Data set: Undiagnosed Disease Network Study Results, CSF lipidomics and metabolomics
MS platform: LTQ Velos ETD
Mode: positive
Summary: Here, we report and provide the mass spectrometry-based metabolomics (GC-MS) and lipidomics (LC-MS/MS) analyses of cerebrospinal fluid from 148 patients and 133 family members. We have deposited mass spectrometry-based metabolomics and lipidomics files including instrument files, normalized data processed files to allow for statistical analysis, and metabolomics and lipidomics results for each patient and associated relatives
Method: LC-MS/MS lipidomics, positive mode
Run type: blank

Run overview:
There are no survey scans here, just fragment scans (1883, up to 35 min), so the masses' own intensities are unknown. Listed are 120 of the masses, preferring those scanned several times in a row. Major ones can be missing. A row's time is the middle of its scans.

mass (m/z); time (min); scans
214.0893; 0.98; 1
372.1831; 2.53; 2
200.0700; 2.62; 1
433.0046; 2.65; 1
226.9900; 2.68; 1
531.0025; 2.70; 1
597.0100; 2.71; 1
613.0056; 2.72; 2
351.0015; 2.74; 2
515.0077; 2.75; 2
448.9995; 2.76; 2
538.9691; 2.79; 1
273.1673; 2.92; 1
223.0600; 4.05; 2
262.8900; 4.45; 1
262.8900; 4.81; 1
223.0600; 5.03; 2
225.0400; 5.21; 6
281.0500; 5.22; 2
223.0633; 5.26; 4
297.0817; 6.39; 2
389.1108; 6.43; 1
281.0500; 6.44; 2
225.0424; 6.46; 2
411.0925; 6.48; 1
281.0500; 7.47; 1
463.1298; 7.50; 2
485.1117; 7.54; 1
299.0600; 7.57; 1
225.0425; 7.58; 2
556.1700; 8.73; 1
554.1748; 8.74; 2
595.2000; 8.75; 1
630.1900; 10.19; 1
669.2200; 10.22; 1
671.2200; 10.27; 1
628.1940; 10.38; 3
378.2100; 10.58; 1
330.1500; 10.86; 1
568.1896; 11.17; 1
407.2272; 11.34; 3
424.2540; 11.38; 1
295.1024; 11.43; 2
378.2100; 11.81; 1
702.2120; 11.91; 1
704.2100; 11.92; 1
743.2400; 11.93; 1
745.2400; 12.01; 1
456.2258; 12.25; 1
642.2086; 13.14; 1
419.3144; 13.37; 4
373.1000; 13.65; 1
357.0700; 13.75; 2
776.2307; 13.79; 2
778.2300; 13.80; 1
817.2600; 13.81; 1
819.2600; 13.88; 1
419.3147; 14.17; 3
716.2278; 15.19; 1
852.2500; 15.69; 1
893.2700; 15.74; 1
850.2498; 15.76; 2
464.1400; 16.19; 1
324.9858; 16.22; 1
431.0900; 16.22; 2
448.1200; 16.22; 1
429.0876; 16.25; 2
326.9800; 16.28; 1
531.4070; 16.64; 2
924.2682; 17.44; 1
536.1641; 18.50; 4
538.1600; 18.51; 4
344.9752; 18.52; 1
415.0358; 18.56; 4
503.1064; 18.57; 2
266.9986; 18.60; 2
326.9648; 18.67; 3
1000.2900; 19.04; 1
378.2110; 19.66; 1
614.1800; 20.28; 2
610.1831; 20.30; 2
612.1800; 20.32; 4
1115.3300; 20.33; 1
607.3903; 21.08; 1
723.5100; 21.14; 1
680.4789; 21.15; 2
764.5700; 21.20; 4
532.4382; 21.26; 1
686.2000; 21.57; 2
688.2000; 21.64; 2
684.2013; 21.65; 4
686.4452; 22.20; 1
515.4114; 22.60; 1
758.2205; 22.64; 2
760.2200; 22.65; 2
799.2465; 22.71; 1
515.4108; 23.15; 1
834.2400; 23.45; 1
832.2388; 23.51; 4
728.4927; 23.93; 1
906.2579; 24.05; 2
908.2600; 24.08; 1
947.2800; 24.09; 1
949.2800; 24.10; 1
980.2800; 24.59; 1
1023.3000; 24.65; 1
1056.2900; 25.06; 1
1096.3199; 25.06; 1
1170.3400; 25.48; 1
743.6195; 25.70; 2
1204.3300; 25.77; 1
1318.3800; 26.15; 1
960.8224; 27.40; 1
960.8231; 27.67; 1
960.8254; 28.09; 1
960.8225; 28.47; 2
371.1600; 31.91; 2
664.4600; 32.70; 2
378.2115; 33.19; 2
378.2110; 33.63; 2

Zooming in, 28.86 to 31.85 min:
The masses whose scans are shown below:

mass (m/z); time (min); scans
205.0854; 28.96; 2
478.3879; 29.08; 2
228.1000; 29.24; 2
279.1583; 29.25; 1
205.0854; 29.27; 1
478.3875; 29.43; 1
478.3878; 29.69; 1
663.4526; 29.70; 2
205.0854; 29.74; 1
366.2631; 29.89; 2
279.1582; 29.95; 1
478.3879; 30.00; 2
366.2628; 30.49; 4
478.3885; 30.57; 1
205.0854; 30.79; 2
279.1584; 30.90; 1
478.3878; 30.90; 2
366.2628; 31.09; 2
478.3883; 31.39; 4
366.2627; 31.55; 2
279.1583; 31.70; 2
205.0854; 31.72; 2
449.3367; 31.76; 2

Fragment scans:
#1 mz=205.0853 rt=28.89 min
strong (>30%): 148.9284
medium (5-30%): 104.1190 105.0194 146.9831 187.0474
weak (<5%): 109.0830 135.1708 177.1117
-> Tentative composition C12H13O3+. This scan alone may not settle the call. Some main peaks are unassigned, so the spectrum may be mixed.

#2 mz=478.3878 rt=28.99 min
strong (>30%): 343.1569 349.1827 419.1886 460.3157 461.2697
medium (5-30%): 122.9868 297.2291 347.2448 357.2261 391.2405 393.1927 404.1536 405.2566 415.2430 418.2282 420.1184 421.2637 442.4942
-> Tentative composition C29H52NO4+. This scan alone may not settle the call. Some main peaks are unassigned, so the spectrum may be mixed.

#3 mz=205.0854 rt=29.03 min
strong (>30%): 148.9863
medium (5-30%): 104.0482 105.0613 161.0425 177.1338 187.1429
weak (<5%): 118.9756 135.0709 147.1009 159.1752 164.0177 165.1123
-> Tentative composition C12H13O3+. This scan alone may not settle the call. Some main peaks are unassigned, so the spectrum may be mixed.

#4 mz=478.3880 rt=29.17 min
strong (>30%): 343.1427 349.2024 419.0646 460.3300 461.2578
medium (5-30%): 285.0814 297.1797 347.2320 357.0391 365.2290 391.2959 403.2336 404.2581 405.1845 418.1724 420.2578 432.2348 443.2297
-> Tentative composition C29H52NO4+. This scan alone may not settle the call. Some main peaks are unassigned, so the spectrum may be mixed.

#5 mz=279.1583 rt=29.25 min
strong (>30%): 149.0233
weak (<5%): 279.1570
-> Ion C16H23O4+, likely [M+H]+ of C16H22O4; structure open. Class: Benzene and substituted derivatives.
Ranked candidates for C16H22O4 [M+H]+: Diisobutyl phthalate, CC(C)COC(=O)c1ccccc1C(=O)OCC(C)C (26%) | Octyl hydrogen phthalate, CCCCCCCCOC(=O)c1ccccc1C(=O)O (5%) | Dibutyl phthalate, CCCCOC(=O)c1ccccc1C(=O)OCCCC (5%) | other (64%)
Peak assignments: 279.1570: C16H23O4+ (precursor) | 149.0233: C8H5O3+ (C8H18O lost)

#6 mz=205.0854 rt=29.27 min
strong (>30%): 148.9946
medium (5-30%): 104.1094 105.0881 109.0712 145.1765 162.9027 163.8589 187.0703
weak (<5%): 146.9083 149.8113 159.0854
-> Tentative composition C12H13O3+. This scan alone may not settle the call. Some main peaks are unassigned, so the spectrum may be mixed.

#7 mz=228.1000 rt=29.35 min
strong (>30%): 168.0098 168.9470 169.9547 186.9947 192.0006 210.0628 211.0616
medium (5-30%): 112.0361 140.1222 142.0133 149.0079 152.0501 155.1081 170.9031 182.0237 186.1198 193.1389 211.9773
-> Small ions: 155.1081 C9H15O2+. No confident formula. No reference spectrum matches.

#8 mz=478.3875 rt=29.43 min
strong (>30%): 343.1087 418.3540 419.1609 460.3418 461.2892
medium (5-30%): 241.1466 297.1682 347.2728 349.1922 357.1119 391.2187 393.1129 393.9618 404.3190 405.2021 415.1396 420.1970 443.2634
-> Tentative composition C29H52NO4+. This scan alone may not settle the call. Some main peaks are unassigned, so the spectrum may be mixed.

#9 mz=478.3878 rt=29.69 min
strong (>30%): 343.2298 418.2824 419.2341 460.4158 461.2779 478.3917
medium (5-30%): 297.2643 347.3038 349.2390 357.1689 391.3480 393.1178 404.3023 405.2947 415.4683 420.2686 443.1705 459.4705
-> Tentative composition C29H52NO4+. This scan alone may not settle the call. Some main peaks are unassigned, so the spectrum may be mixed.

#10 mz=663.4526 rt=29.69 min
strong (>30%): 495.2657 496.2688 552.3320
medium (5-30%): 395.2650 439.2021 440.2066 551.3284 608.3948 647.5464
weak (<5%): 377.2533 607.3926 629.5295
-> The ion is C42H64O4P+.

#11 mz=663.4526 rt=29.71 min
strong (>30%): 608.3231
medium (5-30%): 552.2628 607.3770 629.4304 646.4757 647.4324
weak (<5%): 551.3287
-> The ion is C42H64O4P+. This scan alone may not settle the call. Some main peaks are unassigned, so the spectrum may be mixed.

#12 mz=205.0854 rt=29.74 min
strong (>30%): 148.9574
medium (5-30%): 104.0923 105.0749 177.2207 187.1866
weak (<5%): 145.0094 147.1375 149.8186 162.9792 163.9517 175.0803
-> Tentative composition C12H13O3+. This scan alone may not settle the call. Some main peaks are unassigned, so the spectrum may be mixed.

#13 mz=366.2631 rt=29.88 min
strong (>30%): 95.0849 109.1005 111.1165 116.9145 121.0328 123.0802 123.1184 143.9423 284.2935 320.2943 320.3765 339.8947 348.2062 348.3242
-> Tentative composition C21H36NO4+. This scan alone may not settle the call.

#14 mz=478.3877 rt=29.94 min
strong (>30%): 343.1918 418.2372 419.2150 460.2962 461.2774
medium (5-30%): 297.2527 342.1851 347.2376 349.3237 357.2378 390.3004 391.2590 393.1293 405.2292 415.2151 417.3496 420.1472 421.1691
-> Tentative composition C29H52NO4+. This scan alone may not settle the call. Some main peaks are unassigned, so the spectrum may be mixed.

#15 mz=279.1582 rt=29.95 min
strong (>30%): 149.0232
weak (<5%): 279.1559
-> Ion C16H23O4+, likely [M+H]+ of C16H22O4; structure open. Class: Benzene and substituted derivatives. This scan alone may not settle the call.
Ranked candidates for C16H22O4 [M+H]+: Octyl hydrogen phthalate, CCCCCCCCOC(=O)c1ccccc1C(=O)O (22%) | Diisobutyl phthalate, CC(C)COC(=O)c1ccccc1C(=O)OCC(C)C (5%) | Dibutyl phthalate, CCCCOC(=O)c1ccccc1C(=O)OCCCC (5%) | other (68%)
Peak assignments: 149.0232: C8H5O3+ (C8H18O lost)

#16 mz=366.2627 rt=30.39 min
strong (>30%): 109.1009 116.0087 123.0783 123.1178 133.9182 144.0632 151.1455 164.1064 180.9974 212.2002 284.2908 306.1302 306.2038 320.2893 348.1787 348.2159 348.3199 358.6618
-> Tentative composition C21H36NO4+. This scan alone may not settle the call.

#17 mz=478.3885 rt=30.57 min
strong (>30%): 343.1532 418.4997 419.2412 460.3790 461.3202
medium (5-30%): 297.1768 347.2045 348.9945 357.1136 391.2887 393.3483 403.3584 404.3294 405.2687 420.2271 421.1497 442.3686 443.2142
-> Tentative composition C29H52NO4+. Some main peaks are unassigned, so the spectrum may be mixed.

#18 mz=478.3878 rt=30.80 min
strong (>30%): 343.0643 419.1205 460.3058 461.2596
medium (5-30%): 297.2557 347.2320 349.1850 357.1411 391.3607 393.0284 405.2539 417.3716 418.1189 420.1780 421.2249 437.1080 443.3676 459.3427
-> Tentative composition C29H52NO4+. This scan alone may not settle the call. Some main peaks are unassigned, so the spectrum may be mixed.

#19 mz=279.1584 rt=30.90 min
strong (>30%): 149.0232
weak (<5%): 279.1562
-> Ion C16H23O4+, likely [M+H]+ of C16H22O4; structure open. Class: Benzene and substituted derivatives.
Ranked candidates for C16H22O4 [M+H]+: Dibutyl phthalate, CCCCOC(=O)c1ccccc1C(=O)OCCCC (26%) | Octyl hydrogen phthalate, CCCCCCCCOC(=O)c1ccccc1C(=O)O (5%) | Diisobutyl phthalate, CC(C)COC(=O)c1ccccc1C(=O)OCC(C)C (5%) | other (64%)
Peak assignments: 279.1562: C16H23O4+ (precursor) | 149.0232: C8H5O3+ (C8H18O lost)

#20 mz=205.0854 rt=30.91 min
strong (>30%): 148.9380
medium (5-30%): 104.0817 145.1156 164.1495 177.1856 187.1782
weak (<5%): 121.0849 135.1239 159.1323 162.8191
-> Tentative composition C12H13O3+. This scan alone may not settle the call. Some main peaks are unassigned, so the spectrum may be mixed.

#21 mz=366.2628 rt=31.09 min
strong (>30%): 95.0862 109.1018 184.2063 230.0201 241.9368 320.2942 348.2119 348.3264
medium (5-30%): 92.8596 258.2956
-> The ion is C21H36NO4+. This scan alone may not settle the call.

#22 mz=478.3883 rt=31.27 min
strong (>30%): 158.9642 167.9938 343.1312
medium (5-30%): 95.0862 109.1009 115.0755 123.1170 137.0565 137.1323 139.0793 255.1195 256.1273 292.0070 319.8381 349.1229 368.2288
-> Tentative composition C29H52NO4+. This scan alone may not settle the call.

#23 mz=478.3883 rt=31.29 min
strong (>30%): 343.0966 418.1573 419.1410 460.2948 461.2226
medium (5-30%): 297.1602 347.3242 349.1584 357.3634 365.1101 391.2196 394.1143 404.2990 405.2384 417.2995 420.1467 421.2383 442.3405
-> Tentative composition C29H52NO4+. This scan alone may not settle the call. Some main peaks are unassigned, so the spectrum may be mixed.

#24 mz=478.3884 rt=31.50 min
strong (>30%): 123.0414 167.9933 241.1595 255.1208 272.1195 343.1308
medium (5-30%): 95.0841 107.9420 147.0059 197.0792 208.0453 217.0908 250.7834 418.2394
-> Tentative composition C29H52NO4+. This scan alone may not settle the call.

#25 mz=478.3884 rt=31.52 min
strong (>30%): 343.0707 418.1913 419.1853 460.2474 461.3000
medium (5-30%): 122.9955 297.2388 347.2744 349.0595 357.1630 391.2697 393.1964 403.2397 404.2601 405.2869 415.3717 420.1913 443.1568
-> Tentative composition C29H52NO4+. This scan alone may not settle the call. Some main peaks are unassigned, so the spectrum may be mixed.

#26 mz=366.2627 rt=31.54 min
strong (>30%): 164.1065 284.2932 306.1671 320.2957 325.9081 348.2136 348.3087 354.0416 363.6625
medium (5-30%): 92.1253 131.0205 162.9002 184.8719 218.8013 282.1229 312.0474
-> Tentative composition C21H36NO4+. This scan alone may not settle the call.

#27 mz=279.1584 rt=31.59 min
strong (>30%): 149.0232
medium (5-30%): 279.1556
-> Ion C16H23O4+, likely [M+H]+ of C16H22O4; structure open. Class: Benzene and substituted derivatives.
Ranked candidates for C16H22O4 [M+H]+: Dibutyl phthalate, CCCCOC(=O)c1ccccc1C(=O)OCCCC (26%) | Octyl hydrogen phthalate, CCCCCCCCOC(=O)c1ccccc1C(=O)O (5%) | Diisobutyl phthalate, CC(C)COC(=O)c1ccccc1C(=O)OCC(C)C (5%) | other (64%)
Peak assignments: 149.0232: C8H5O3+ (C8H18O lost)

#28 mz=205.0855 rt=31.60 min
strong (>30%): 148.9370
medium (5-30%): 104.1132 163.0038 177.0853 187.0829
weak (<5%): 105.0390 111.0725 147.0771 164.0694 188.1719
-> The ion is C12H13O3+. This scan alone may not settle the call. Some main peaks are unassigned, so the spectrum may be mixed.

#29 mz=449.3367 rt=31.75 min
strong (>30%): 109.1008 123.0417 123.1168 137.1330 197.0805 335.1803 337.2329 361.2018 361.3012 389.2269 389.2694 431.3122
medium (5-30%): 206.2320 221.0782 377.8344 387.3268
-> Small ions: 137.1330 C10H17+, 123.1168 C9H15+. No confident formula. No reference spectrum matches.

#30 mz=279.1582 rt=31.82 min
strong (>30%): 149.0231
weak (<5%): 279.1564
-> Ion C16H23O4+, likely [M+H]+ of C16H22O4; structure open. Class: Benzene and substituted derivatives.
Ranked candidates for C16H22O4 [M+H]+: Diisobutyl phthalate, CC(C)COC(=O)c1ccccc1C(=O)OCC(C)C (15%) | Dibutyl phthalate, CCCCOC(=O)c1ccccc1C(=O)OCCCC (5%) | Octyl hydrogen phthalate, CCCCCCCCOC(=O)c1ccccc1C(=O)O (5%) | other (75%)
Peak assignments: 279.1564: C16H23O4+ (precursor) | 149.0231: C8H5O3+ (C8H18O lost)

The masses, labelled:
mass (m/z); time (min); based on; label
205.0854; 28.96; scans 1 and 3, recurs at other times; tentatively C12H13O3+ (the spectrum may be mixed) (perhaps background, or a peak's tail)
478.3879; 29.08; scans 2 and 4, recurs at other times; tentatively C29H52NO4+ (the spectrum may be mixed) (perhaps background, or a peak's tail)
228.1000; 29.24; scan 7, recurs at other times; unknown (perhaps background, or a peak's tail)
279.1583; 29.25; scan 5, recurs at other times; probably C16H22O4 [M+H]+ (perhaps background, or a peak's tail)
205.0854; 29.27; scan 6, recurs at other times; tentatively C12H13O3+ (the spectrum may be mixed) (perhaps background, or a peak's tail)
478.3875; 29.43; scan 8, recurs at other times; tentatively C29H52NO4+ (the spectrum may be mixed) (perhaps background, or a peak's tail)
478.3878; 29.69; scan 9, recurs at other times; tentatively C29H52NO4+ (the spectrum may be mixed) (perhaps background, or a peak's tail)
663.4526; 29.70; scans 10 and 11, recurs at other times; probably C42H64O4P+ (perhaps background, or a peak's tail)
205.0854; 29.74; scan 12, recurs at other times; tentatively C12H13O3+ (the spectrum may be mixed) (perhaps background, or a peak's tail)
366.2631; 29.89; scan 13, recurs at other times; tentatively C21H36NO4+ (perhaps background, or a peak's tail)
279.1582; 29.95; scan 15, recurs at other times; probably C16H22O4 [M+H]+ (perhaps background, or a peak's tail)
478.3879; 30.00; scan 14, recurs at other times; tentatively C29H52NO4+ (the spectrum may be mixed) (perhaps background, or a peak's tail)
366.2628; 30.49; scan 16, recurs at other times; tentatively C21H36NO4+ (perhaps background, or a peak's tail)
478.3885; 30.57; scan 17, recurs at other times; tentatively C29H52NO4+ (the spectrum may be mixed) (perhaps background, or a peak's tail)
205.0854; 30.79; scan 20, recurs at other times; tentatively C12H13O3+ (the spectrum may be mixed) (perhaps background, or a peak's tail)
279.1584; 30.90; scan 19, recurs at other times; probably C16H22O4 [M+H]+ (perhaps background, or a peak's tail)
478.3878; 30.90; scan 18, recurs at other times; tentatively C29H52NO4+ (the spectrum may be mixed) (perhaps background, or a peak's tail)
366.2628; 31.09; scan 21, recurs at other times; probably C21H36NO4+ (perhaps background, or a peak's tail)
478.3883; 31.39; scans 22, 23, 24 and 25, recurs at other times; tentatively C29H52NO4+ (perhaps background, or a peak's tail)
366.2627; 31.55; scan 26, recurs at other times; tentatively C21H36NO4+ (perhaps background, or a peak's tail)
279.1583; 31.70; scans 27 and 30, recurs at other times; probably C16H22O4 [M+H]+ (perhaps background, or a peak's tail)
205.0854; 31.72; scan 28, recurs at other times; probably C12H13O3+ (the spectrum may be mixed) (perhaps background, or a peak's tail)
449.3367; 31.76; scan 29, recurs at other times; unknown (perhaps background, or a peak's tail)